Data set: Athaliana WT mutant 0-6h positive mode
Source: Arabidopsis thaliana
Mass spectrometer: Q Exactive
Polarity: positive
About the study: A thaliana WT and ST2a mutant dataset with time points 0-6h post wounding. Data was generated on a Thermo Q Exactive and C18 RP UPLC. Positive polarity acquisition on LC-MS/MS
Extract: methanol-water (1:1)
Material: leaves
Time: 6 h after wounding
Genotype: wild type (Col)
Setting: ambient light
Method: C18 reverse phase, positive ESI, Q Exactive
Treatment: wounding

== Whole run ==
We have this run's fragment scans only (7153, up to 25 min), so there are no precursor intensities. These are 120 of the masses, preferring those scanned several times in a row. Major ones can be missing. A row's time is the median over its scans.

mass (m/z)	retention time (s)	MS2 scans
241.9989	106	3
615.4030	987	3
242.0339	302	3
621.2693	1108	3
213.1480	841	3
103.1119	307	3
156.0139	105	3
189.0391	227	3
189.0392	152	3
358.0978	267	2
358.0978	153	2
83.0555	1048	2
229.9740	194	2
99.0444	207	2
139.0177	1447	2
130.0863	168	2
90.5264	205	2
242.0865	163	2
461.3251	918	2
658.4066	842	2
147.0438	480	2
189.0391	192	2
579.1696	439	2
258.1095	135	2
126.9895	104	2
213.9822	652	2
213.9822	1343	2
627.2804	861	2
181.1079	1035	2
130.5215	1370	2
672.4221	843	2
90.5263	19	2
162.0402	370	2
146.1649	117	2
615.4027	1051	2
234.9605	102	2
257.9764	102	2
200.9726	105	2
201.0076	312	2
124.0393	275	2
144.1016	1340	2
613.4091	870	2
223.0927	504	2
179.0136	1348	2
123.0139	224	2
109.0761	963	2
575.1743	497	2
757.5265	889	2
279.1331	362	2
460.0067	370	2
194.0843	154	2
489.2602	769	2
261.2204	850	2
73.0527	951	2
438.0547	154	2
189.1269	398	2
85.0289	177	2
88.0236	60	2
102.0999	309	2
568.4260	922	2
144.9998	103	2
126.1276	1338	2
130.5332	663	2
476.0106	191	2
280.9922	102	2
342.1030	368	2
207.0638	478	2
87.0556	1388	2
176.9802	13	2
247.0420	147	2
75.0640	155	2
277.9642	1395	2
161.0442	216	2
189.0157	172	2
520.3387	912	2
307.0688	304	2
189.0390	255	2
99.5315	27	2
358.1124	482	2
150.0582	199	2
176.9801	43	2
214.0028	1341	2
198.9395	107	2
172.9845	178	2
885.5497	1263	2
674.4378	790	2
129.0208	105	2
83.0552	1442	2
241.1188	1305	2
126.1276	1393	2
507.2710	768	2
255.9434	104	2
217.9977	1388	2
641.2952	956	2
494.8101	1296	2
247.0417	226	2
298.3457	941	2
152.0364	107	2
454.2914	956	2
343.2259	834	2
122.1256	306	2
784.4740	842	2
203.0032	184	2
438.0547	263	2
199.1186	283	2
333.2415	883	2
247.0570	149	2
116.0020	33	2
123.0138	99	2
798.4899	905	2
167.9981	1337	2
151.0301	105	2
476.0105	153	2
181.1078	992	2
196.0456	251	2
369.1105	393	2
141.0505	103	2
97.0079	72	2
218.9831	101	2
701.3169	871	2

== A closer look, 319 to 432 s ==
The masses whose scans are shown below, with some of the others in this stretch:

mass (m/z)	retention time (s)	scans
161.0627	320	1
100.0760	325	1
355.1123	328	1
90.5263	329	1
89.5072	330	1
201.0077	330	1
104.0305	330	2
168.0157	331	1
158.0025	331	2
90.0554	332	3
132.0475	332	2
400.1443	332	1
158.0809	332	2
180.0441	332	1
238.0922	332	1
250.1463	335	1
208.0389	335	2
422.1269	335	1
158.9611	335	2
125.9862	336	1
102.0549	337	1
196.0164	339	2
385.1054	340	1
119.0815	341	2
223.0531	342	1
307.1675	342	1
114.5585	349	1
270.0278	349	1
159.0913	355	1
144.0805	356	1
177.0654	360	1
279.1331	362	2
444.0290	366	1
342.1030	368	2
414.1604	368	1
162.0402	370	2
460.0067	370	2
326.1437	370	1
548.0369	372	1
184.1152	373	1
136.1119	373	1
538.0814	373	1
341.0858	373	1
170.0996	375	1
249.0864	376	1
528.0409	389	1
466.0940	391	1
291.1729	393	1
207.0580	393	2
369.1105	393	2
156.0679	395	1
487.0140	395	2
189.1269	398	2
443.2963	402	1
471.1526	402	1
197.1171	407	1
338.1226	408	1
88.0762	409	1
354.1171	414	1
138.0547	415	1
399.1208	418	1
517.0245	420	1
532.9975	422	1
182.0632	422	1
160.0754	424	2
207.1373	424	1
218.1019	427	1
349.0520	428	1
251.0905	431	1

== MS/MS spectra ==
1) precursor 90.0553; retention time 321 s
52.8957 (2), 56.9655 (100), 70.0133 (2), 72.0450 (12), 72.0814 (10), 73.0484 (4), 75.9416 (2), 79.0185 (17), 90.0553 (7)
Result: Likely formula C3H7NO2 ([M+H]+, ion C3H8NO2+). Much of the strong signal is not assigned to this ion.

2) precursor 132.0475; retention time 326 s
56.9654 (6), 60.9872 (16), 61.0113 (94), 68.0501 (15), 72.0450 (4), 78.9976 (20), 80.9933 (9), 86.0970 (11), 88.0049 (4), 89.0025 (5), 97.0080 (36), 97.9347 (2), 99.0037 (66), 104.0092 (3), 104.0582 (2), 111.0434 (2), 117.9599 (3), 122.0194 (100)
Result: Ion formula probably C5H10NOS+. Much of the strong signal is not assigned to this ion.

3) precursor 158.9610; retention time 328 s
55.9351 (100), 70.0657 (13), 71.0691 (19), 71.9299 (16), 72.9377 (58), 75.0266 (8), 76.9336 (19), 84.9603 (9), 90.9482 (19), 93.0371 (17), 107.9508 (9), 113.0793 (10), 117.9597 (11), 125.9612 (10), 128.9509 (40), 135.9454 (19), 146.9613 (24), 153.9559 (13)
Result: Reads as inorganic or metal-containing ion. Confidence 0.80.

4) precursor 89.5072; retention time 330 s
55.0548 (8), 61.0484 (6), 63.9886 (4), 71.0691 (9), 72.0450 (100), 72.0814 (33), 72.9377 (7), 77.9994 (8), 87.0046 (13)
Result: No formula scored well. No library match.

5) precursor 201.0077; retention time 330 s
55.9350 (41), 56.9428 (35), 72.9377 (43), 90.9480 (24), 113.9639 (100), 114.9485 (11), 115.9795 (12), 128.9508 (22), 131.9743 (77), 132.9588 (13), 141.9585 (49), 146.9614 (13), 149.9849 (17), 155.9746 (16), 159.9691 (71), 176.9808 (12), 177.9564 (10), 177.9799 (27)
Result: Reads as inorganic or metal-containing ion. Confidence 0.80.

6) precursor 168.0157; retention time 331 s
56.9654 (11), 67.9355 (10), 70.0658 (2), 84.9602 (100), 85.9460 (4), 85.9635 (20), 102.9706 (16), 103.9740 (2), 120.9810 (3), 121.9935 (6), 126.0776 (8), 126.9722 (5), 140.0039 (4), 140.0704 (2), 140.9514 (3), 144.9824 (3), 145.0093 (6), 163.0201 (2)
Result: Reads as inorganic or metal-containing ion. Confidence 0.80.

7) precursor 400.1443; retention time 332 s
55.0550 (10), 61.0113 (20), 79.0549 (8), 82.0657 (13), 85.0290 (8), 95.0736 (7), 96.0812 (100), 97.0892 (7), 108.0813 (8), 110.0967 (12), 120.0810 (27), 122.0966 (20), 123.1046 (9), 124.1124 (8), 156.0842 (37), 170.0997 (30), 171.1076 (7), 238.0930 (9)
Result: Likely formula C15H29NO7S2 ([M+H]+, ion C15H30NO7S2+). Confidence 0.79.
Fragment ions: m/z 170.0997 C9H16NS+; m/z 156.0842 C8H14NS+; m/z 124.1124 C8H14N+; m/z 122.0966 C8H12N+; m/z 120.0810 C8H10N+; m/z 110.0967 C7H12N+; m/z 108.0813 C7H10N+; m/z 96.0812 C6H10N+; m/z 85.0290 C4H5O2+; m/z 82.0657 C5H8N+; m/z 79.0549 C6H7+; m/z 61.0113 C2H5S+; m/z 55.0550 C4H7+
Candidates for C15H29NO7S2 [M+H]+, with the chance of each: C[S+]([O-])CCCCCCCC(=NO)SC1OC(CO)C(O)C(O)C1O (in silico), p=0.14; other, p=0.86

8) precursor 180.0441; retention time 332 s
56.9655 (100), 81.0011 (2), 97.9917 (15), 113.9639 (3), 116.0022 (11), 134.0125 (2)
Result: Reads as calcium adduct ion (CaC6H10N3O+). Confidence 0.90.

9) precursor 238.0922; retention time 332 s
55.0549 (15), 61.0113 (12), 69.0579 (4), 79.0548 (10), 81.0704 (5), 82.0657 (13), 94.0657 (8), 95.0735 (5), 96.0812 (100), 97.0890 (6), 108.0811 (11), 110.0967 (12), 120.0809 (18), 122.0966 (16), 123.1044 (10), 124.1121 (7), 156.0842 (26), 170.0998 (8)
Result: Formula candidates: C9H20NO2S2+ 0.76; C8H16NO7+ 0.17. Top candidate: [M+H]+ of C9H19NO2S2. If C9H20NO2S2+: peaks explained: 170.0998 C9H16NS+, 156.0842 C8H14NS+, 124.1121 C8H14N+, 122.0966 C8H12N+, 120.0809 C8H10N+, 110.0967 C7H12N+, 108.0811 C7H10N+, 96.0812 C6H10N+, 94.0657 C6H8N+, 82.0657 C5H8N+, 81.0704 C6H9+, 79.0548 C6H7+, 61.0113 C2H5S+, 55.0549 C4H7+. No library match.

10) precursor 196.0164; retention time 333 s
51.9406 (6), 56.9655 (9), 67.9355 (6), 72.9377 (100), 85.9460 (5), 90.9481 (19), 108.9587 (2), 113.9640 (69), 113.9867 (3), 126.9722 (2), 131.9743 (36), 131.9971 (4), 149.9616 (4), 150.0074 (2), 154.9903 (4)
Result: Reads as inorganic or metal-containing ion. Confidence 0.80.

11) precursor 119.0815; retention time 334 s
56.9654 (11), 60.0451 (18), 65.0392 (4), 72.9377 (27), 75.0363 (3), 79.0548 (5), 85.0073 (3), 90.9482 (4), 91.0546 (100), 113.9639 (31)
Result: Ion formula probably C4H11N2O2+. Much of the strong signal is not assigned to this ion.

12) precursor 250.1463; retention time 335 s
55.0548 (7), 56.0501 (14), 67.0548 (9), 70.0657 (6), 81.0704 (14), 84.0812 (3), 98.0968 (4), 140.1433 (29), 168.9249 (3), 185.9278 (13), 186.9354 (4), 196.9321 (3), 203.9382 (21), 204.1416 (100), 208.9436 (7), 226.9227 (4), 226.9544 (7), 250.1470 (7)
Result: Likely formula C11H23NO3S ([M+H]+, ion C11H24NO3S+). Confidence 0.81.
Fragment ions: m/z 250.1470 C11H24NO3S+ precursor; m/z 204.1416 C10H22NOS+ (loss of CH2O2); m/z 140.1433 C9H18N+ (loss of C2H6O3S); m/z 81.0704 C6H9+; m/z 70.0657 C4H8N+ (loss of C7H16O3S); m/z 67.0548 C5H7+; m/z 56.0501 C3H6N+ (loss of C8H18O3S); m/z 55.0548 C4H7+ (loss of C7H17NO3S)
Candidates for C11H23NO3S [M+H]+, with the chance of each: (9-amino-9-carboxynonyl)-methyl-oxidosulfanium, C[S+]([O-])CCCCCCCCC(N)C(=O)O, p=0.54; other, p=0.46

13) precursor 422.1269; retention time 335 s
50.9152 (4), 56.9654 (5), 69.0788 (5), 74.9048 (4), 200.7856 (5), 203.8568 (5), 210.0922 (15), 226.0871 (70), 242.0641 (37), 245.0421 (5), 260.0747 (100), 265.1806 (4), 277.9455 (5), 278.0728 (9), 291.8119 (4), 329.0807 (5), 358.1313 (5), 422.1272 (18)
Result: Comes out with scan 7, and together they fit one molecule, C15H29NO7S2, as [M+H]+ there and [M+Na]+ here. That would make the ion C15H29NNaO7S2+.
Fragment ions: m/z 422.1272 C15H29NNaO7S2+ precursor; m/z 358.1313 C14H25NNaO6S+ (loss of CH4OS)

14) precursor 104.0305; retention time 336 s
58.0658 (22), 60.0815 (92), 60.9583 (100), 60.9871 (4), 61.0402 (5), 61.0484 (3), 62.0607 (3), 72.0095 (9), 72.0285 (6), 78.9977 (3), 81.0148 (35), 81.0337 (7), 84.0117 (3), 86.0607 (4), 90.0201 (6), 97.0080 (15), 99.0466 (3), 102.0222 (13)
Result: No formula scored well. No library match.

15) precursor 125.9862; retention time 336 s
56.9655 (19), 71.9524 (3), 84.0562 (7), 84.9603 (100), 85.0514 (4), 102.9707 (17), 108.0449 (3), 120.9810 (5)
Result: Reads as calcium adduct ion (CaC3H4NO2+). Confidence 0.65.

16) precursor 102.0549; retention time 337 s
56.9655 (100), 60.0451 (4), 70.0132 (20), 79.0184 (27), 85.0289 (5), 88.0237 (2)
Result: Ion formula probably C4H8NO2+. Much of the strong signal is not assigned to this ion.

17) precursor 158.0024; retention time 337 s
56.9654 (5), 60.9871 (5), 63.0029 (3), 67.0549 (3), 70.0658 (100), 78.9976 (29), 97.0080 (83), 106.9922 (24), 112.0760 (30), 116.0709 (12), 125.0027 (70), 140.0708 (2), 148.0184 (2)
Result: No formula scored well. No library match.

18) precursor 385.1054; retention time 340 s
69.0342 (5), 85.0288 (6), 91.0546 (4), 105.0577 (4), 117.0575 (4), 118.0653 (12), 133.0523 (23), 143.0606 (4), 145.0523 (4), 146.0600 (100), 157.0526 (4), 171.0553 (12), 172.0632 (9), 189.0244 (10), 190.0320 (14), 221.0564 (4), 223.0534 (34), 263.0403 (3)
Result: Tentatively OCC1OC(SC(Cc2c[nH]c3cccc(O)c23)=NO)C(O)C(O)C1O or a related isomer (C16H20N2O7S, [M+H]+). Confidence 0.52.
Fragment ions: m/z 223.0534 C10H11N2O2S+ (loss of C6H10O5); m/z 190.0320 C10H8NOS+ (loss of C6H13NO6); m/z 189.0244 C10H7NOS+•; m/z 171.0553 C10H7N2O+; m/z 146.0600 C9H8NO+; m/z 133.0523 C8H7NO+•; m/z 118.0653 C8H8N+; m/z 85.0288 C4H5O2+; m/z 69.0342 C4H5O+
Candidates for C16H20N2O7S [M+H]+, with the chance of each: OCC1OC(SC(Cc2c[nH]c3cccc(O)c23)=NO)C(O)C(O)C1O, p=0.41; OCC1OC(SC(Cc2c[nH]c3ccc(O)cc23)=NO)C(O)C(O)C1O (in silico), p=0.06; other, p=0.53

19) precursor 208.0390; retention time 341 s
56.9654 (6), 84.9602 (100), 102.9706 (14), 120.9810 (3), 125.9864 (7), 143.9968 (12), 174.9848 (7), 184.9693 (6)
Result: Reads as inorganic or metal-containing ion. Confidence 0.80.

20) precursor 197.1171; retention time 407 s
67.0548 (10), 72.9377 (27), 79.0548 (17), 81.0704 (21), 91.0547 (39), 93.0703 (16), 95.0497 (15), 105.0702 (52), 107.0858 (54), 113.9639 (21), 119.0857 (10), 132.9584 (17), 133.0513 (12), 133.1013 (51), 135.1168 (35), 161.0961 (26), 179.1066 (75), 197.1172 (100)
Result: Likely formula C11H16O3 ([M+H]+, ion C11H17O3+). Confidence 0.93.
Fragment ions: m/z 197.1172 C11H17O3+ precursor; m/z 179.1066 C11H15O2+ (loss of H2O); m/z 161.0961 C11H13O+ (loss of 2 H2O); m/z 135.1168 C10H15+ (loss of CH2O3); m/z 133.1013 C10H13+ (loss of CH2O2 + H2O); m/z 119.0857 C9H11+ (loss of C2H6O3); m/z 107.0858 C8H11+ (loss of C3H6O3); m/z 105.0702 C8H9+ (loss of C3H8O3); m/z 95.0497 C6H7O+ (loss of C5H10O2); m/z 93.0703 C7H9+ (loss of C4H8O3); m/z 91.0547 C7H7+ (loss of C4H10O3); m/z 81.0704 C6H9+ (loss of C5H8O3); m/z 79.0548 C6H7+ (loss of C5H10O3); m/z 67.0548 C5H7+ (loss of C6H10O3)
Candidates for C11H16O3 [M+H]+, with the chance of each: Loliolide, CC1(C)CC(O)CC2(C)OC(=O)C=C12, p=0.20; 2-hydroxy-8-methyl-10-oxatricyclo[5.4.0.04,8]undecan-9-one, CC12C(=O)OCC3C(O)CC1CCC32, p=0.08; 8-hydroxy-5,5-dimethyl-4-oxatricyclo[5.2.1.02,6]decan-3-one, CC1(C)OC(=O)C2C3CC(O)C(C3)C21, p=0.07; 1-hydroxy-8-methyl-4-oxatricyclo[4.3.1.13,8]undecan-5-one, CC12CC3CC(O)(CC(C1)C(=O)O3)C2, p=0.03; other, p=0.62

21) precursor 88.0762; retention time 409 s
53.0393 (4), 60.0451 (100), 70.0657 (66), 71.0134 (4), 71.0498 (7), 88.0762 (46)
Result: Likely formula C4H9NO ([M+H]+, ion C4H10NO+). Confidence 0.91.
Fragment ions: m/z 88.0762 C4H10NO+ precursor; m/z 71.0498 C4H7O+ (loss of NH3); m/z 70.0657 C4H8N+ (loss of H2O); m/z 60.0451 C2H6NO+ (loss of C2H4); m/z 53.0393 C4H5+ (loss of H2O + NH3)
Candidates for C4H9NO [M+H]+, with the chance of each: N-ethylacetamide, CCNC(C)=O, p=0.41; 3-methylazetidin-2-ol, CC1CNC1O, p=0.06; 1-methylazetidin-2-ol, CN1CCC1O, p=0.06; 2-methylazetidin-2-ol, CC1(O)CCN1, p=0.04; other, p=0.43

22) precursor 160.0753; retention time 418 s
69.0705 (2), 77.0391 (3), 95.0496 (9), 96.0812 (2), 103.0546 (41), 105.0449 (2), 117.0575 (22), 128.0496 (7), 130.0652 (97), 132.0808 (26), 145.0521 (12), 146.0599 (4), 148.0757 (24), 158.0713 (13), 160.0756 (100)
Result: Composition C10H10NO+; not identified further. Confidence 1.00.
Fragment ions: m/z 146.0599 C9H8NO+ (loss of CH2); m/z 145.0521 C9H7NO+•; m/z 132.0808 C9H10N+ (loss of CO); m/z 130.0652 C9H8N+ (loss of CH2O); m/z 128.0496 C9H6N+ (loss of CH4O); m/z 117.0575 C8H7N+•; m/z 103.0546 C8H7+ (loss of C2H3NO); m/z 95.0496 C6H7O+ (loss of C4H3N)

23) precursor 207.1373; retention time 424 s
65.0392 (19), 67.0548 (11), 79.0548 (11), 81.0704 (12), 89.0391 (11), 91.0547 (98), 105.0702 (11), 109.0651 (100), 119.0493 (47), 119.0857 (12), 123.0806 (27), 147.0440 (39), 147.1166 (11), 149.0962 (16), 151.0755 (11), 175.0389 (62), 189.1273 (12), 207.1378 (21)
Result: Composition C13H19O2+; not identified further. Confidence 0.99.
Fragment ions: m/z 207.1378 C13H19O2+ precursor; m/z 189.1273 C13H17O+ (loss of H2O); m/z 151.0755 C9H11O2+ (loss of C4H8); m/z 149.0962 C10H13O+ (loss of C3H6O); m/z 147.1166 C11H15+ (loss of C2H4O2); m/z 123.0806 C8H11O+ (loss of C5H8O); m/z 119.0857 C9H11+ (loss of C4H8O2); m/z 119.0493 C8H7O+ (loss of C5H12O); m/z 109.0651 C7H9O+ (loss of C6H10O); m/z 105.0702 C8H9+ (loss of C5H10O2); m/z 91.0547 C7H7+ (loss of C6H12O2); m/z 89.0391 C7H5+ (loss of C6H14O2); m/z 81.0704 C6H9+ (loss of C7H10O2); m/z 79.0548 C6H7+ (loss of C7H12O2); m/z 67.0548 C5H7+ (loss of C8H12O2); m/z 65.0392 C5H5+ (loss of C8H14O2)

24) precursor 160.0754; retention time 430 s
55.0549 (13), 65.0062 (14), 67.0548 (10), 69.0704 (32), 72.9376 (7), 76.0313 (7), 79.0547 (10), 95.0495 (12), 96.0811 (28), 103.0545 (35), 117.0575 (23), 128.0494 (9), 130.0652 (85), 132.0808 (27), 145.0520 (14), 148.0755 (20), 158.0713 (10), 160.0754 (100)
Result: Composition C10H10NO+; not identified further. Confidence 1.00.
Fragment ions: m/z 145.0520 C9H7NO+•; m/z 132.0808 C9H10N+ (loss of CO); m/z 130.0652 C9H8N+ (loss of CH2O); m/z 128.0494 C9H6N+ (loss of CH4O); m/z 117.0575 C8H7N+•; m/z 103.0545 C8H7+ (loss of C2H3NO); m/z 95.0495 C6H7O+ (loss of C4H3N); m/z 79.0547 C6H7+ (loss of C4H3NO); m/z 67.0548 C5H7+ (loss of C5H3NO); m/z 55.0549 C4H7+ (loss of C6H3NO)

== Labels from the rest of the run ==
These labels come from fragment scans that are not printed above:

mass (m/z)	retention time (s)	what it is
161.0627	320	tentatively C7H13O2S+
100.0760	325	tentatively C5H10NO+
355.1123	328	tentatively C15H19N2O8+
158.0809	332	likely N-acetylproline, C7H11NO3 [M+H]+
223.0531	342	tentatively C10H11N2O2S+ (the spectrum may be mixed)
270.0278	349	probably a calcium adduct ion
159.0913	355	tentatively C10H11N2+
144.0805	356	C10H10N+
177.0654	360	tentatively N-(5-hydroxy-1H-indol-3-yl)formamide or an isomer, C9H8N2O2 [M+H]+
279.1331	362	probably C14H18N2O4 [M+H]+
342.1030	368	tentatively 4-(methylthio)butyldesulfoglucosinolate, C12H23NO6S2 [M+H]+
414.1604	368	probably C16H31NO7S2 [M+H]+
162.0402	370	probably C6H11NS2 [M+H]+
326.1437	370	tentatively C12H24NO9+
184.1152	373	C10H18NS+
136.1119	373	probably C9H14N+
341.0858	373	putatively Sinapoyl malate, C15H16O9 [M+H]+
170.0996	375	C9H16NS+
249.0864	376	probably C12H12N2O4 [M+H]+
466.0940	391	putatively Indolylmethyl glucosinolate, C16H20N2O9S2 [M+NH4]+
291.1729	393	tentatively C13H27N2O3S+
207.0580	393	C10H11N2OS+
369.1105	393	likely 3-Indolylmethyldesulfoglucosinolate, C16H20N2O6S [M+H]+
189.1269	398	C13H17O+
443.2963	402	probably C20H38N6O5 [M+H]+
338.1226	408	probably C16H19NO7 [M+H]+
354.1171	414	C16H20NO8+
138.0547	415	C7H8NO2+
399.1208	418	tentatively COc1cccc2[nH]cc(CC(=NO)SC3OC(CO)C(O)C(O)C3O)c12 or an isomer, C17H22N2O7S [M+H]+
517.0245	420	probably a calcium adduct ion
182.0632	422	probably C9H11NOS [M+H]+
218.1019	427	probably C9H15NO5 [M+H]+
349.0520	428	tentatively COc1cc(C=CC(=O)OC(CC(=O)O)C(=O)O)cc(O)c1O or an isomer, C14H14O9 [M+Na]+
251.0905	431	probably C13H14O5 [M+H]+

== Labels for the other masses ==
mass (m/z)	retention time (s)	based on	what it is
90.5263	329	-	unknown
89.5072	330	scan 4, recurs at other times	unknown (perhaps background, or a peak's tail)
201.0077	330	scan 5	probably an inorganic or metal-containing ion
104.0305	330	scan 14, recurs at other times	unknown (perhaps background, or a peak's tail)
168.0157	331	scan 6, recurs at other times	probably an inorganic or metal-containing ion (perhaps background, or a peak's tail)
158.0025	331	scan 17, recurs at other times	unknown (perhaps background, or a peak's tail)
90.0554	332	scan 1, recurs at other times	probably C3H7NO2 [M+H]+ (the spectrum may be mixed) (perhaps background, or a peak's tail)
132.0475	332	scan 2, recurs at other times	tentatively C5H10NOS+ (the spectrum may be mixed) (perhaps background, or a peak's tail)
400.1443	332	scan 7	probably C15H29NO7S2 [M+H]+
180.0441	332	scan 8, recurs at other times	probably a calcium adduct ion (perhaps background, or a peak's tail)
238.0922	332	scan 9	unknown
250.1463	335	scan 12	probably C11H23NO3S [M+H]+
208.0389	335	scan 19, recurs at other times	probably an inorganic or metal-containing ion (perhaps background, or a peak's tail)
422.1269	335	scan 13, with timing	probably [M+Na]+ of the molecule that gives 400.1443 (C15H29NO7S2)
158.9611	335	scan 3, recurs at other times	probably an inorganic or metal-containing ion (perhaps background, or a peak's tail)
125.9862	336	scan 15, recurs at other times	probably a calcium adduct ion (perhaps background, or a peak's tail)
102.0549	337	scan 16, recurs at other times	tentatively C4H8NO2+ (the spectrum may be mixed) (perhaps background, or a peak's tail)
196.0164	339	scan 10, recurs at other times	probably an inorganic or metal-containing ion (perhaps background, or a peak's tail)
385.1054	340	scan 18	tentatively OCC1OC(SC(Cc2c[nH]c3cccc(O)c23)=NO)C(O)C(O)C1O or an isomer, C16H20N2O7S [M+H]+
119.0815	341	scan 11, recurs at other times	tentatively C4H11N2O2+ (the spectrum may be mixed) (perhaps background, or a peak's tail)
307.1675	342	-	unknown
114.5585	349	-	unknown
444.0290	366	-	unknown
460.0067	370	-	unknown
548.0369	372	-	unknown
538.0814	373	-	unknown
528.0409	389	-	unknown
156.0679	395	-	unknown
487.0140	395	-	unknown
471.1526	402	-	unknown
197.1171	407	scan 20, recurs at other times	probably C11H16O3 [M+H]+ (perhaps background, or a peak's tail)
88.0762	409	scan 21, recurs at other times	probably C4H9NO [M+H]+ (perhaps background, or a peak's tail)
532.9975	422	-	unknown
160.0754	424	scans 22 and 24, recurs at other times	C10H10NO+ (perhaps background, or a peak's tail)
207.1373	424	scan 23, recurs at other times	C13H19O2+ (perhaps background, or a peak's tail)

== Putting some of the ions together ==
- At 332 s, 2 masses probably come from one molecule, C15H29NO7S2: 400.1443 [M+H]+ and 422.1269 [M+Na]+.